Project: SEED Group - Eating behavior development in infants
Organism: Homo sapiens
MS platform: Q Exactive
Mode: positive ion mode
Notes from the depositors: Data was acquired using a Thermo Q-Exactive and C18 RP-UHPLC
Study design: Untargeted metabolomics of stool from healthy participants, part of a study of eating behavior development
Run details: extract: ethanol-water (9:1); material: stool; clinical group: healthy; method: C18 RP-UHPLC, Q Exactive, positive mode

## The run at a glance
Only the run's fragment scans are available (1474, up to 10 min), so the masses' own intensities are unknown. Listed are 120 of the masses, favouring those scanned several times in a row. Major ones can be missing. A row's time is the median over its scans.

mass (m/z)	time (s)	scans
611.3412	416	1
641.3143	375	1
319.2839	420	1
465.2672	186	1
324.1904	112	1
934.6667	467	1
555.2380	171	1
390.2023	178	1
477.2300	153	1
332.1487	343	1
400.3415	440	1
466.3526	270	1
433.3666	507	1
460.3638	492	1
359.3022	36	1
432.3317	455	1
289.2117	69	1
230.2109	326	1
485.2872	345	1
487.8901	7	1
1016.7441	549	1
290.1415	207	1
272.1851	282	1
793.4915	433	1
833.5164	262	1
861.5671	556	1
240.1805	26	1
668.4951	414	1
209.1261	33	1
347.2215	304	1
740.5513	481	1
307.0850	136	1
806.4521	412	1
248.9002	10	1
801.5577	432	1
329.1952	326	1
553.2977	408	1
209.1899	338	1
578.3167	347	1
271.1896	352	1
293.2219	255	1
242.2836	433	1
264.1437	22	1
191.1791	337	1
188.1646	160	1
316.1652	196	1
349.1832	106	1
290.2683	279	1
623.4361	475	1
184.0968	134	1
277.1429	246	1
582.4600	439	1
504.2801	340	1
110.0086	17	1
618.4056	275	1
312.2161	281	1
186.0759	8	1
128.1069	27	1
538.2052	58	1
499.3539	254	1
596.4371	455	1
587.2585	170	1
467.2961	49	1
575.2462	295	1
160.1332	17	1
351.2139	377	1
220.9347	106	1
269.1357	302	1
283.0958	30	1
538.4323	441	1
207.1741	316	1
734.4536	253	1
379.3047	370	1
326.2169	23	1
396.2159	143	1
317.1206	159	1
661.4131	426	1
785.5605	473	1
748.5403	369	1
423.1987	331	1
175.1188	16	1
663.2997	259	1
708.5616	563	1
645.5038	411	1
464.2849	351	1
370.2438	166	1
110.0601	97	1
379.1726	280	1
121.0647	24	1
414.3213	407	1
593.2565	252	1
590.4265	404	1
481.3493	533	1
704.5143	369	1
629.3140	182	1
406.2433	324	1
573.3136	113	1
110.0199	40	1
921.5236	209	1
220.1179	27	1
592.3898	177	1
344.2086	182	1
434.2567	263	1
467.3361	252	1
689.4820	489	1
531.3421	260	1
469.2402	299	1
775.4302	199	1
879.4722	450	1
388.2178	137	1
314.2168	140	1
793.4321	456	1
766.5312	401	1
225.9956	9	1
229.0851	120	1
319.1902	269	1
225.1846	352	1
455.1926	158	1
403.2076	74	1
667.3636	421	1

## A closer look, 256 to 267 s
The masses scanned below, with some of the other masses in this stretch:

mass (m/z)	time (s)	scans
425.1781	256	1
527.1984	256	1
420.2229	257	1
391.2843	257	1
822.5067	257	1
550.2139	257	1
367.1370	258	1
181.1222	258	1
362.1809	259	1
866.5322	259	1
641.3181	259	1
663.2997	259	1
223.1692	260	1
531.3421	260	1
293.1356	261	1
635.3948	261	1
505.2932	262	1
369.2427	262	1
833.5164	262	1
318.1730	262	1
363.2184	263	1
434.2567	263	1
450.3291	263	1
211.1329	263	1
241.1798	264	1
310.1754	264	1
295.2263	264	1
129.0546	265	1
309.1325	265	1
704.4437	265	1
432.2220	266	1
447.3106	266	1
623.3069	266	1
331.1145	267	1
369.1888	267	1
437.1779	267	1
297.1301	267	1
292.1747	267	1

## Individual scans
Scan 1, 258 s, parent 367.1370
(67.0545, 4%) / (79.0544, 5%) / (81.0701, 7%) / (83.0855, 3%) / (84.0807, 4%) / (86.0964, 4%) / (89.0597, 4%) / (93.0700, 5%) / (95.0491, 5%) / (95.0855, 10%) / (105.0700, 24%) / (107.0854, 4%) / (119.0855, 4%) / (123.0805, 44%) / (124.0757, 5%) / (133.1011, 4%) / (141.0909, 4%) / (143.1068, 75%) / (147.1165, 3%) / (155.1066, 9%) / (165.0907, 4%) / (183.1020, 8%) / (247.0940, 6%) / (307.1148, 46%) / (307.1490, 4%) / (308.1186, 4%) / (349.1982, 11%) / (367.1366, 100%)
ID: C16H24NaO8+; most likely C16H24O8 as [M+Na]+. No structure assigned.
Annotated peaks: m/z 67.0545 C5H7+ | m/z 79.0544 C6H7+ | m/z 81.0701 C6H9+ | m/z 83.0855 C6H11+ | m/z 89.0597 C4H9O2+ | m/z 93.0700 C7H9+ | m/z 95.0491 C6H7O+ | m/z 95.0855 C7H11+ | m/z 105.0700 C8H9+ | m/z 107.0854 C8H11+ | m/z 119.0855 C9H11+ | m/z 123.0805 C8H11O+ | m/z 141.0909 C8H13O2+ | m/z 143.1068 C8H15O2+ | m/z 147.1165 C11H15+ | m/z 155.1066 C9H15O2+ | m/z 165.0907 C10H13O2+ | m/z 183.1020 C10H15O3+ | m/z 247.0940 C12H16NaO4+ | m/z 307.1148 C14H20NaO6+ | m/z 367.1366 precursor
Ranked candidates for C16H24O8 [M+Na]+: CC(=O)OC1C(C)C(C)C(OC(C)=O)C(OC(C)=O)C1OC(C)=O: 0.25 | [(2R,3S)-2,3,5-triacetyloxyoct-7-enyl] acetate, C=CCC(CC(OC(C)=O)C(COC(C)=O)OC(C)=O)OC(C)=O: 0.06 | (2,3,4-triacetyloxy-5-methylcyclohexyl)methyl acetate, CC(=O)OCC1CC(C)C(OC(C)=O)C(OC(C)=O)C1OC(C)=O: 0.05 | [(1R,2S,5R,6S)-2,5,6-triacetyloxycyclooctyl] acetate, CC(=O)OC1CCC(OC(C)=O)C(OC(C)=O)CCC1OC(C)=O: 0.04 | none of these: 0.60

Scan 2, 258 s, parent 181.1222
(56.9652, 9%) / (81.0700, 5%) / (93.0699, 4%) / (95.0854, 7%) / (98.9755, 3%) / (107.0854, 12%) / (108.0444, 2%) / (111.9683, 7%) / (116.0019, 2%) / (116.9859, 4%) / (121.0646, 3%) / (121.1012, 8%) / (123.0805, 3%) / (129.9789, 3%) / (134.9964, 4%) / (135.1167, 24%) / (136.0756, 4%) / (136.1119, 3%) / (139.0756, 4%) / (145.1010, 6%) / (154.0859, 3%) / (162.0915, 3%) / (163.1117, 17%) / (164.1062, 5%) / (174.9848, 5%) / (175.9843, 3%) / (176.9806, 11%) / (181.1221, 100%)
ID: Tentatively Dihydroactinidiolide, CC1(C)CCCC2(C)OC(=O)C=C12 or a related isomer (C11H16O2, [M+H]+).
Annotated peaks: m/z 81.0700 C6H9+ | m/z 93.0699 C7H9+ | m/z 95.0854 C7H11+ | m/z 107.0854 C8H11+ | m/z 121.0646 C8H9O+ | m/z 121.1012 C9H13+ | m/z 123.0805 C8H11O+ | m/z 135.1167 C10H15+ | m/z 139.0756 C8H11O2+ | m/z 145.1010 C11H13+ | m/z 163.1117 C11H15O+ | m/z 181.1221 precursor
Ranked candidates for C11H16O2 [M+H]+: Dihydroactinidiolide, CC1(C)CCCC2(C)OC(=O)C=C12: 0.49 | none of these: 0.51

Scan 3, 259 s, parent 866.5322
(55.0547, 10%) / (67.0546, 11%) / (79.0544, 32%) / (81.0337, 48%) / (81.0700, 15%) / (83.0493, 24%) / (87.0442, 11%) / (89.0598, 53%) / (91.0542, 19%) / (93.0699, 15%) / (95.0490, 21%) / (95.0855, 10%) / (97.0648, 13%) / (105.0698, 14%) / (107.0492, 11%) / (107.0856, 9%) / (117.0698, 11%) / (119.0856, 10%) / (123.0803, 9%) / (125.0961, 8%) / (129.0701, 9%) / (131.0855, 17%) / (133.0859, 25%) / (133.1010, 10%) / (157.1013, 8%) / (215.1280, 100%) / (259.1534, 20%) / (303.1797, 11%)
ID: C39H80NO19+; most likely C39H76O19 as [M+NH4]+. No structure assigned. This scan alone may not settle the call.
Annotated peaks: m/z 55.0547 C4H7+ | m/z 67.0546 C5H7+ | m/z 79.0544 C6H7+ | m/z 81.0337 C5H5O+ | m/z 81.0700 C6H9+ | m/z 83.0493 C5H7O+ | m/z 87.0442 C4H7O2+ | m/z 89.0598 C4H9O2+ | m/z 91.0542 C7H7+ | m/z 93.0699 C7H9+ | m/z 95.0490 C6H7O+ | m/z 95.0855 C7H11+ | m/z 97.0648 C6H9O+ | m/z 105.0698 C8H9+ | m/z 107.0492 C7H7O+ | m/z 107.0856 C8H11+ | m/z 117.0698 C9H9+ | m/z 119.0856 C9H11+ | m/z 123.0803 C8H11O+ | m/z 125.0961 C8H13O+ | m/z 129.0701 C10H9+ | m/z 131.0855 C10H11+ | m/z 157.1013 C12H13+ | m/z 215.1280 C11H19O4+ | m/z 259.1534 C13H23O5+ | m/z 303.1797 C15H27O6+
Ranked candidates for C39H76O19 [M+NH4]+: O=C(O)CCCCCCCC(=O)OCCOCCOCCOCCOCCOCCOCCOCCOCCOCCOCCOCCOCCOCCOCCO (in silico): 0.17 | none of these: 0.83

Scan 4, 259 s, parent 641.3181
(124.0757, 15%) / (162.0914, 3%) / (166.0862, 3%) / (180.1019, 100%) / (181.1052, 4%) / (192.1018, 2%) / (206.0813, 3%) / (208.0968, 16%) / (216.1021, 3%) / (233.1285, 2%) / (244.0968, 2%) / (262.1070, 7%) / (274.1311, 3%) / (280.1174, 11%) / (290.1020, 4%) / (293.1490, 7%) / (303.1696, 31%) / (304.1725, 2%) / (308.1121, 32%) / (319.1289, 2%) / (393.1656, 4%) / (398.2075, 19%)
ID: Best ion formula, uncertain: C33H45N4O9+. This ion alone may not settle the call.
Annotated peaks: m/z 124.0757 C7H10NO+ | m/z 180.1019 C10H14NO2+ | m/z 208.0968 C11H14NO3+ | m/z 262.1070 C14H16NO4+ | m/z 280.1174 C14H18NO5+ | m/z 290.1020 C15H16NO5+ | m/z 293.1490 C15H21N2O4+ | m/z 303.1696 C17H23N2O3+ | m/z 308.1121 C15H18NO6+ | m/z 393.1656 C19H25N2O7+ | m/z 398.2075 C22H28N3O4+

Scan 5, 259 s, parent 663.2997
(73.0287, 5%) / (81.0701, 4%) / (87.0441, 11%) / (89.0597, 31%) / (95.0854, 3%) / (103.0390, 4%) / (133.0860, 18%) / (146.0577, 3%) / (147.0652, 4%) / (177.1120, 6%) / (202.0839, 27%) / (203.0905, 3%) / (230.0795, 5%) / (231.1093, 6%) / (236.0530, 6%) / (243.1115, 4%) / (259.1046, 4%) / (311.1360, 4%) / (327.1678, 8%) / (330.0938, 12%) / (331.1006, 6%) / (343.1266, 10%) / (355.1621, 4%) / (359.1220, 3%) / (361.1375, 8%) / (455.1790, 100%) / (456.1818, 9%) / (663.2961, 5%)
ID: Small ions: 89.0597 C4H9O2+, 87.0441 C4H7O2+.

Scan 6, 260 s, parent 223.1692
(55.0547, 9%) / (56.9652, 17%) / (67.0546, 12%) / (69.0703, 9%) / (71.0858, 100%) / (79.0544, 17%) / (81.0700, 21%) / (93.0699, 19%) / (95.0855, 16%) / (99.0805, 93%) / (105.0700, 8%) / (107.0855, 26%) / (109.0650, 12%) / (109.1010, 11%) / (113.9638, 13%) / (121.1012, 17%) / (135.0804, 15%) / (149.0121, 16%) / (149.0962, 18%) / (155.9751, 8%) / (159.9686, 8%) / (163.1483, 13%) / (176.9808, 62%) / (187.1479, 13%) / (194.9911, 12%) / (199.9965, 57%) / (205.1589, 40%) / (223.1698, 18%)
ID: Composition C14H23O2+; not identified further.
Annotated peaks: m/z 55.0547 C4H7+ | m/z 67.0546 C5H7+ | m/z 69.0703 C5H9+ | m/z 71.0858 C5H11+ | m/z 79.0544 C6H7+ | m/z 81.0700 C6H9+ | m/z 93.0699 C7H9+ | m/z 95.0855 C7H11+ | m/z 99.0805 C6H11O+ | m/z 105.0700 C8H9+ | m/z 107.0855 C8H11+ | m/z 109.0650 C7H9O+ | m/z 109.1010 C8H13+ | m/z 121.1012 C9H13+ | m/z 135.0804 C9H11O+ | m/z 149.0962 C10H13O+ | m/z 163.1483 C12H19+ | m/z 187.1479 C14H19+ | m/z 205.1589 C14H21O+ | m/z 223.1698 precursor

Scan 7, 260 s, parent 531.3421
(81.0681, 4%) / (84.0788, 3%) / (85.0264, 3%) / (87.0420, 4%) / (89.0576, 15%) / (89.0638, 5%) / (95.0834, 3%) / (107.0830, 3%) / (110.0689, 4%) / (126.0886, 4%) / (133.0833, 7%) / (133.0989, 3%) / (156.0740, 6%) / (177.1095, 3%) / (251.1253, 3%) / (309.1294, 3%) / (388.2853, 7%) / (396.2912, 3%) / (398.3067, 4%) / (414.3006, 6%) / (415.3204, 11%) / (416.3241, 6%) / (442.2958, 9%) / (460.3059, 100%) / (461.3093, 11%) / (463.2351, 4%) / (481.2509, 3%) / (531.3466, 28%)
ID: Best ion formula, uncertain: C30H47N2O6+. This scan alone may not settle the call.
Annotated peaks: m/z 388.2853 C24H38NO3+ | m/z 414.3006 C26H40NO3+ | m/z 415.3204 C27H43O3+ | m/z 442.2958 C27H40NO4+ | m/z 460.3059 C27H42NO5+ | m/z 531.3466 precursor

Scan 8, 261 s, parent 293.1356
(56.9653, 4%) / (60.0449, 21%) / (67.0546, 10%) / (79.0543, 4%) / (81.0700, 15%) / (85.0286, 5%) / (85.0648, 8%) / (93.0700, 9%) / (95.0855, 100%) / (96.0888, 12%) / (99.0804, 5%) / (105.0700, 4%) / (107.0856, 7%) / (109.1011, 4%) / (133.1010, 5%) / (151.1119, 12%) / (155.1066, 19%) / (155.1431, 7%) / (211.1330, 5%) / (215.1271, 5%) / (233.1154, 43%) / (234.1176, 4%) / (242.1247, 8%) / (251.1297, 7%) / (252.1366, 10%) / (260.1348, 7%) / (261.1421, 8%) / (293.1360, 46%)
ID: Best ion formula, uncertain: C14H22NaO5+. This scan alone may not settle the call.
Annotated peaks: m/z 67.0546 C5H7+ | m/z 79.0543 C6H7+ | m/z 81.0700 C6H9+ | m/z 85.0286 C4H5O2+ | m/z 85.0648 C5H9O+ | m/z 93.0700 C7H9+ | m/z 95.0855 C7H11+ | m/z 99.0804 C6H11O+ | m/z 107.0856 C8H11+ | m/z 109.1011 C8H13+ | m/z 151.1119 C10H15O+ | m/z 155.1066 C9H15O2+ | m/z 155.1431 C10H19O+ | m/z 211.1330 C12H19O3+ | m/z 215.1271 C11H19O4+ | m/z 233.1154 C12H18NaO3+ | m/z 293.1360 precursor
Ranked candidates for C14H22O5 [M+Na]+: CC(=O)OCC1C2(C)CCC(O2)C1(C)COC(C)=O: 0.10 | CC(=O)OC1OC2(C)CCC3C(C)CCCC13OO2: 0.05 | none of these: 0.85

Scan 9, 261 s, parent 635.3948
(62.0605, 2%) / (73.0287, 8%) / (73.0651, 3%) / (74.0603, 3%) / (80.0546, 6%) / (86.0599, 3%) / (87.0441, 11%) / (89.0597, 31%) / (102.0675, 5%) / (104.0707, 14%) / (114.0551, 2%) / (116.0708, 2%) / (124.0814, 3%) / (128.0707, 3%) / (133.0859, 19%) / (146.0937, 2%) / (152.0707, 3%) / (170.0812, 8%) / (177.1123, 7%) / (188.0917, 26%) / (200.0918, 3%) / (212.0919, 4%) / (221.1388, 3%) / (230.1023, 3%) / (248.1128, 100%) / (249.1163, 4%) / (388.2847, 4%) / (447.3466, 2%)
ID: Small ions: 170.0812 C8H12NO3+, 104.0707 C4H10NO2+, 89.0597 C4H9O2+, 87.0441 C4H7O2+, 73.0287 C3H5O2+.

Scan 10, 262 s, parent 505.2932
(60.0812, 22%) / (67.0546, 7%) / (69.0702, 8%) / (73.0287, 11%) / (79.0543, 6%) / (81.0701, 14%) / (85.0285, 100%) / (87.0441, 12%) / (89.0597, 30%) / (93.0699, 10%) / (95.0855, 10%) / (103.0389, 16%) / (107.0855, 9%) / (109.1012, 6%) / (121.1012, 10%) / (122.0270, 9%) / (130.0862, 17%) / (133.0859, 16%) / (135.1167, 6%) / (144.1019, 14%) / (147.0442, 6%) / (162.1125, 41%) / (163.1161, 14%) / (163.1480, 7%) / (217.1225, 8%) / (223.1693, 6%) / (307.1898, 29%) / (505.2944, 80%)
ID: Best ion formula, uncertain: C30H42NaO5+. This ion alone may not settle the call.
Annotated peaks: m/z 67.0546 C5H7+ | m/z 69.0702 C5H9+ | m/z 73.0287 C3H5O2+ | m/z 79.0543 C6H7+ | m/z 81.0701 C6H9+ | m/z 85.0285 C4H5O2+ | m/z 87.0441 C4H7O2+ | m/z 93.0699 C7H9+ | m/z 95.0855 C7H11+ | m/z 103.0389 C4H7O3+ | m/z 107.0855 C8H11+ | m/z 109.1012 C8H13+ | m/z 121.1012 C9H13+ | m/z 135.1167 C10H15+ | m/z 147.0442 C9H7O2+ | m/z 163.1480 C12H19+ | m/z 217.1225 C14H17O2+ | m/z 223.1693 C14H23O2+ | m/z 307.1898 C18H27O4+ | m/z 505.2944 precursor

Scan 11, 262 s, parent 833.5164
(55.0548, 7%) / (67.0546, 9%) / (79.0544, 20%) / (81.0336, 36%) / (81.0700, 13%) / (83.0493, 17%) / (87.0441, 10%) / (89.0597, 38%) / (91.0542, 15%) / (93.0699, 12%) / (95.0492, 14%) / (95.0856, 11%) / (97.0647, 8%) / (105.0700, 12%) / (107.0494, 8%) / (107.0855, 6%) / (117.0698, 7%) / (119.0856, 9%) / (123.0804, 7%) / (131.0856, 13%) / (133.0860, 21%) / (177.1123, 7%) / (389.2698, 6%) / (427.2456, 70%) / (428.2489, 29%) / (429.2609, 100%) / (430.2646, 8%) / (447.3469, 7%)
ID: Small ions: 131.0856 C10H11+, 123.0804 C8H11O+, 119.0856 C9H11+, 117.0698 C9H9+, 107.0855 C8H11+, 107.0494 C7H7O+, 105.0700 C8H9+, 97.0647 C6H9O+, 95.0856 C7H11+, 95.0492 C6H7O+, 93.0699 C7H9+, 91.0542 C7H7+, 89.0597 C4H9O2+, 87.0441 C4H7O2+, 83.0493 C5H7O+, 81.0700 C6H9+, 81.0336 C5H5O+, 79.0544 C6H7+, 67.0546 C5H7+, 55.0548 C4H7+.

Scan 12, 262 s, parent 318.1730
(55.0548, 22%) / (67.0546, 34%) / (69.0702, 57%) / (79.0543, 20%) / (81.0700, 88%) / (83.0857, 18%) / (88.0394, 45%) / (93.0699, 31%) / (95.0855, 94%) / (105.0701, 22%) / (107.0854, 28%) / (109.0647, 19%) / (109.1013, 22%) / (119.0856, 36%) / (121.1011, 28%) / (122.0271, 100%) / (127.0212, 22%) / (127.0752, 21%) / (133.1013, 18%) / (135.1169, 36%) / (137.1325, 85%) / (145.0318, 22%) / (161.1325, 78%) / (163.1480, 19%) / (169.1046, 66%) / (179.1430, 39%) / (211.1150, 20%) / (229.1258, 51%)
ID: C15H28NO4S+; most likely C15H27NO4S as [M+H]+. No structure assigned. Class: Carboxylic acids and derivatives.
Annotated peaks: m/z 55.0548 C4H7+ | m/z 67.0546 C5H7+ | m/z 69.0702 C5H9+ | m/z 79.0543 C6H7+ | m/z 81.0700 C6H9+ | m/z 83.0857 C6H11+ | m/z 88.0394 C3H6NO2+ | m/z 93.0699 C7H9+ | m/z 95.0855 C7H11+ | m/z 105.0701 C8H9+ | m/z 107.0854 C8H11+ | m/z 109.0647 C7H9O+ | m/z 109.1013 C8H13+ | m/z 119.0856 C9H11+ | m/z 121.1011 C9H13+ | m/z 122.0271 C3H8NO2S+ | m/z 127.0212 C6H7OS+ | m/z 127.0752 C7H11O2+ | m/z 135.1169 C10H15+ | m/z 137.1325 C10H17+ | m/z 145.0318 C6H9O2S+ | m/z 161.1325 C12H17+ | m/z 163.1480 C12H19+ | m/z 169.1046 C10H17S+ | m/z 179.1430 C12H19O+ | m/z 211.1150 C12H19OS+ | m/z 229.1258 C12H21O2S+
Ranked candidates for C15H27NO4S [M+H]+: CCCCCCC=CCC(CC(=O)O)SCC(N)C(=O)O (in silico): 0.05 | CCCCCCCC1CC(SCC(N)C(=O)O)CC(=O)O1 (in silico): 0.05 | none of these: 0.90

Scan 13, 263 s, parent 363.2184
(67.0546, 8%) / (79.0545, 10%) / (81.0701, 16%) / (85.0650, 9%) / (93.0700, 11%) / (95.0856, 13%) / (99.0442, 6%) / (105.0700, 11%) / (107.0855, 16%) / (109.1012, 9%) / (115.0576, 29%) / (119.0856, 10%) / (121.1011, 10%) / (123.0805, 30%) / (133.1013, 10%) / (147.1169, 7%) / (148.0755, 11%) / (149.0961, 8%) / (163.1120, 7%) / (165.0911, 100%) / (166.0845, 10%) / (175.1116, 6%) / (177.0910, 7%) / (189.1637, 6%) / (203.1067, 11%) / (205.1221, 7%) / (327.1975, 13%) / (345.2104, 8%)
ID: C21H31O5+; most likely C21H30O5 as [M+H]+. No structure assigned.
Annotated peaks: m/z 67.0546 C5H7+ | m/z 79.0545 C6H7+ | m/z 81.0701 C6H9+ | m/z 85.0650 C5H9O+ | m/z 93.0700 C7H9+ | m/z 95.0856 C7H11+ | m/z 99.0442 C5H7O2+ | m/z 105.0700 C8H9+ | m/z 107.0855 C8H11+ | m/z 109.1012 C8H13+ | m/z 119.0856 C9H11+ | m/z 121.1011 C9H13+ | m/z 123.0805 C8H11O+ | m/z 147.1169 C11H15+ | m/z 149.0961 C10H13O+ | m/z 163.1120 C11H15O+ | m/z 165.0911 C10H13O2+ | m/z 175.1116 C12H15O+ | m/z 177.0910 C11H13O2+ | m/z 189.1637 C14H21+ | m/z 203.1067 C13H15O2+ | m/z 205.1221 C13H17O2+

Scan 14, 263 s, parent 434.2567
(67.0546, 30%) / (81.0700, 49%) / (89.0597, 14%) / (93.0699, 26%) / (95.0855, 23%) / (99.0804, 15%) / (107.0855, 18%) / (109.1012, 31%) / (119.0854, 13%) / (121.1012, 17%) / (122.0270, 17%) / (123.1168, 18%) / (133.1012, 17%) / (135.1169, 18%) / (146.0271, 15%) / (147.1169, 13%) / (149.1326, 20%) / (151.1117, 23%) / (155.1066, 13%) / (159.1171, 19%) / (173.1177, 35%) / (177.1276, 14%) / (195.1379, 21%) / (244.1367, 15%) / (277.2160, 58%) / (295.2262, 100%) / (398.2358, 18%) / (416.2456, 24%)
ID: C21H40NO6S+; most likely C21H39NO6S as [M+H]+. No structure assigned.
Annotated peaks: m/z 67.0546 C5H7+ | m/z 81.0700 C6H9+ | m/z 93.0699 C7H9+ | m/z 95.0855 C7H11+ | m/z 99.0804 C6H11O+ | m/z 107.0855 C8H11+ | m/z 109.1012 C8H13+ | m/z 119.0854 C9H11+ | m/z 121.1012 C9H13+ | m/z 122.0270 C3H8NO2S+ | m/z 123.1168 C9H15+ | m/z 135.1169 C10H15+ | m/z 146.0271 C5H8NO2S+ | m/z 147.1169 C11H15+ | m/z 149.1326 C11H17+ | m/z 151.1117 C10H15O+ | m/z 155.1066 C9H15O2+ | m/z 159.1171 C12H15+ | m/z 173.1177 C9H17O3+ | m/z 177.1276 C12H17O+ | m/z 195.1379 C12H19O2+ | m/z 244.1367 C12H22NO2S+ | m/z 277.2160 C18H29O2+ | m/z 295.2262 C18H31O3+ | m/z 398.2358 C21H36NO4S+ | m/z 416.2456 C21H38NO5S+

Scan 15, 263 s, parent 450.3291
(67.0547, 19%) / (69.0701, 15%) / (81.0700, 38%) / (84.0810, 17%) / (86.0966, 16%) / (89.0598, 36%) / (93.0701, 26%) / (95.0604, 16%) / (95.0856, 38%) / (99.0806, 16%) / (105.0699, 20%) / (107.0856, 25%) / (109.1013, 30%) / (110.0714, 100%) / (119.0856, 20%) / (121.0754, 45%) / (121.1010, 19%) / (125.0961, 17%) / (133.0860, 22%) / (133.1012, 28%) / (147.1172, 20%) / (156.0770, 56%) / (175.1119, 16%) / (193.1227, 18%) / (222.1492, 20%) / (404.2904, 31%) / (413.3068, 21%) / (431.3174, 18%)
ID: Small ions: 156.0770 C6H10N3O2+, 147.1172 C11H15+, 125.0961 C8H13O+, 121.1010 C9H13+, 121.0754 C7H9N2+, 119.0856 C9H11+, 110.0714 C5H8N3+, 109.1013 C8H13+, 107.0856 C8H11+, 105.0699 C8H9+, 99.0806 C6H11O+, 95.0856 C7H11+, 95.0604 C5H7N2+, 93.0701 C7H9+, 89.0598 C4H9O2+, 86.0966 C5H12N+, 84.0810 C5H10N+, 81.0700 C6H9+, 69.0701 C5H9+, 67.0547 C5H7+.

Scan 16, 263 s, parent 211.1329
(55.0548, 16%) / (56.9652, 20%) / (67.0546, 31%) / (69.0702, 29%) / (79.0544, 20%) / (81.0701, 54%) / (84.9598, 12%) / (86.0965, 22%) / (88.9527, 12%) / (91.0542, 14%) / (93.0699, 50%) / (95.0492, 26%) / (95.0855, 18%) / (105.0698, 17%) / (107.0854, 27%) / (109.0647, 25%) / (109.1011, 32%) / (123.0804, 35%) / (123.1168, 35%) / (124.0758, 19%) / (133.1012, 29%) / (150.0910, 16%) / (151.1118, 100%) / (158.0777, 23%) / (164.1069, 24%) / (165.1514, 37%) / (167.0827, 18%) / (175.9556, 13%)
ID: Mass differences fit C2H4O2 to 151.1118. Small ions: 164.1069 C10H14NO+, 151.1118 C10H15O+, 123.1168 C9H15+, 123.0804 C8H11O+, 109.1011 C8H13+, 109.0647 C7H9O+, 107.0854 C8H11+, 105.0698 C8H9+, 95.0855 C7H11+, 95.0492 C6H7O+, 93.0699 C7H9+, 91.0542 C7H7+, 86.0965 C5H12N+, 81.0701 C6H9+, 79.0544 C6H7+, 69.0702 C5H9+, 67.0546 C5H7+, 55.0548 C4H7+.

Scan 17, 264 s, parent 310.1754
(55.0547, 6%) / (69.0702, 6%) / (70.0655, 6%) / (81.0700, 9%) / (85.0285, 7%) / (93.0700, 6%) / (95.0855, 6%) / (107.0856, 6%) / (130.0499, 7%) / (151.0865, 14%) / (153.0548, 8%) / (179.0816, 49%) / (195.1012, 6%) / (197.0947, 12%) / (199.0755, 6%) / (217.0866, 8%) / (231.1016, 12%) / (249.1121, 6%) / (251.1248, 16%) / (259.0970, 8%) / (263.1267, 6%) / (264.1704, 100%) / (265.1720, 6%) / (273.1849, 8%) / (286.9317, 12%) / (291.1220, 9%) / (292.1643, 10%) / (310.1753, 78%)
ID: C15H24N3O4+; most likely C15H23N3O4 as [M+H]+. No structure assigned.
Annotated peaks: m/z 55.0547 C4H7+ | m/z 69.0702 C5H9+ | m/z 70.0655 C4H8N+ | m/z 81.0700 C6H9+ | m/z 85.0285 C4H5O2+ | m/z 93.0700 C7H9+ | m/z 95.0855 C7H11+ | m/z 107.0856 C8H11+ | m/z 130.0499 C5H8NO3+ | m/z 151.0865 C8H11N2O+ | m/z 153.0548 C8H9O3+ | m/z 179.0816 C9H11N2O2+ | m/z 195.1012 C11H15O3+ | m/z 197.0947 C12H11N3+• | m/z 199.0755 C13H11O2+ | m/z 217.0866 C13H13O3+ | m/z 231.1016 C14H15O3+ | m/z 249.1121 C14H17O4+ | m/z 264.1704 C14H22N3O2+ | m/z 310.1753 precursor

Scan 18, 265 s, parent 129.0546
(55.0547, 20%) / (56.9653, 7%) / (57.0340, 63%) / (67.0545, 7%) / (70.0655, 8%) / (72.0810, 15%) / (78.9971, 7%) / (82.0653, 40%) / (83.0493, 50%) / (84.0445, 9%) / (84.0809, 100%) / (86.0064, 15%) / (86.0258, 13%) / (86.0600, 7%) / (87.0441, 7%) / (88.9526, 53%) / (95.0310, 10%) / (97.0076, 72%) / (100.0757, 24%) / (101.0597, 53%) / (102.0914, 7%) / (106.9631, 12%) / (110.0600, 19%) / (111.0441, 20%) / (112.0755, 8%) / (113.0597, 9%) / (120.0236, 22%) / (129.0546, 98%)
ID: Mass differences fit H2O to 111.0441, CO to 101.0597, CH2O2 to 83.0493, C2H2O3 to 55.0547. Small ions: 113.0597 C6H9O2+, 111.0441 C6H7O2+, 101.0597 C5H9O2+, 87.0441 C4H7O2+, 84.0445 C4H6NO+, 83.0493 C5H7O+, 67.0545 C5H7+, 57.0340 C3H5O+, 55.0547 C4H7+.

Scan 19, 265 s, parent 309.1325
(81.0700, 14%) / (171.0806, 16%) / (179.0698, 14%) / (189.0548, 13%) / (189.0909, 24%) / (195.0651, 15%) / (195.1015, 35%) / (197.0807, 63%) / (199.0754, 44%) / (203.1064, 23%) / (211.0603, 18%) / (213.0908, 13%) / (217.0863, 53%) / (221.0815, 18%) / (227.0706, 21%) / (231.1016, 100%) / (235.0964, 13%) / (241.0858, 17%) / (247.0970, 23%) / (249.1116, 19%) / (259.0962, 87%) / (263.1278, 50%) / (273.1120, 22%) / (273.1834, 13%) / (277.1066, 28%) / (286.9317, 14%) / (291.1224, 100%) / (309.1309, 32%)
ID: C16H21O6+; most likely C16H20O6 as [M+H]+. No structure assigned.
Annotated peaks: m/z 81.0700 C6H9+ | m/z 171.0806 C12H11O+ | m/z 179.0698 C10H11O3+ | m/z 189.0548 C11H9O3+ | m/z 189.0909 C12H13O2+ | m/z 195.0651 C10H11O4+ | m/z 195.1015 C11H15O3+ | m/z 197.0807 C10H13O4+ | m/z 199.0754 C13H11O2+ | m/z 203.1064 C13H15O2+ | m/z 211.0603 C10H11O5+ | m/z 213.0908 C14H13O2+ | m/z 217.0863 C13H13O3+ | m/z 221.0815 C12H13O4+ | m/z 227.0706 C14H11O3+ | m/z 231.1016 C14H15O3+ | m/z 235.0964 C13H15O4+ | m/z 241.0858 C15H13O3+ | m/z 247.0970 C14H15O4+ | m/z 249.1116 C14H17O4+ | m/z 259.0962 C15H15O4+ | m/z 263.1278 C15H19O4+ | m/z 273.1120 C16H17O4+ | m/z 277.1066 C15H17O5+ | m/z 291.1224 C16H19O5+ | m/z 309.1309 precursor

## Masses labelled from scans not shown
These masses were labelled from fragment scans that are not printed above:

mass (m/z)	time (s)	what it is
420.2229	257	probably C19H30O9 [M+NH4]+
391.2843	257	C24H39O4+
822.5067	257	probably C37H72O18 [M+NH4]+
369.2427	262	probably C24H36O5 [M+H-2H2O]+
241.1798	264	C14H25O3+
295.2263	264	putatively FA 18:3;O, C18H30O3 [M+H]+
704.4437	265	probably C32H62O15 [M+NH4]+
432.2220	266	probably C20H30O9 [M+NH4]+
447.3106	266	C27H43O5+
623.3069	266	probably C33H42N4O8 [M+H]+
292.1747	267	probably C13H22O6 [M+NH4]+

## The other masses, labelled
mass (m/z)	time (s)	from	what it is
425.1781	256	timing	probably [M+Na]+ of the molecule that gives 420.2229 (C19H30O9)
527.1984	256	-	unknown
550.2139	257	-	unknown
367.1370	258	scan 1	probably C16H24O8 [M+Na]+
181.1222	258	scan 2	tentatively Dihydroactinidiolide or an isomer, C11H16O2 [M+H]+
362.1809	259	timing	probably [M+NH4]+ of the molecule that gives 367.1370 (C16H24O8)
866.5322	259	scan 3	probably C39H76O19 [M+NH4]+
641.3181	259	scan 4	tentatively C33H45N4O9+
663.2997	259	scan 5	unknown
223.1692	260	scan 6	C14H23O2+
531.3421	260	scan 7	tentatively C30H47N2O6+
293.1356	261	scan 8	tentatively C14H22NaO5+
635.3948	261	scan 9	unknown
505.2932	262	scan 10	tentatively C30H42NaO5+
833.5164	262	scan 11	unknown
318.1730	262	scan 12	probably C15H27NO4S [M+H]+
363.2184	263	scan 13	probably C21H30O5 [M+H]+
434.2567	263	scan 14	probably C21H39NO6S [M+H]+
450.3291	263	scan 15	unknown
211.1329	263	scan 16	unknown
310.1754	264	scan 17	probably C15H23N3O4 [M+H]+
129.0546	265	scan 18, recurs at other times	unknown (perhaps background, or a peak's tail)
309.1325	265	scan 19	probably C16H20O6 [M+H]+
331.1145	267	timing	probably [M+Na]+ of the molecule that gives 309.1325 (C16H20O6)
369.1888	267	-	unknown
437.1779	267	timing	probably [M+Na]+ of the molecule that gives 432.2220 (C20H30O9)
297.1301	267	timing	probably [M+Na]+ of the molecule that gives 292.1747 (C13H22O6)

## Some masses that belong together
- At 257 s, 2 masses probably come from one molecule, C19H30O9: 420.2229 [M+NH4]+ and 425.1781 [M+Na]+.
- At 258 s, 2 masses probably come from one molecule, C16H24O8: 367.1370 [M+Na]+ and 362.1809 [M+NH4]+.
- At 265 s, 2 masses probably come from one molecule, C16H20O6: 309.1325 [M+H]+ and 331.1145 [M+Na]+.
- At 266 s, 2 masses probably come from one molecule, C20H30O9: 432.2220 [M+NH4]+ and 437.1779 [M+Na]+.
- At 267 s, 2 masses probably come from one molecule, C13H22O6: 292.1747 [M+NH4]+ and 297.1301 [M+Na]+.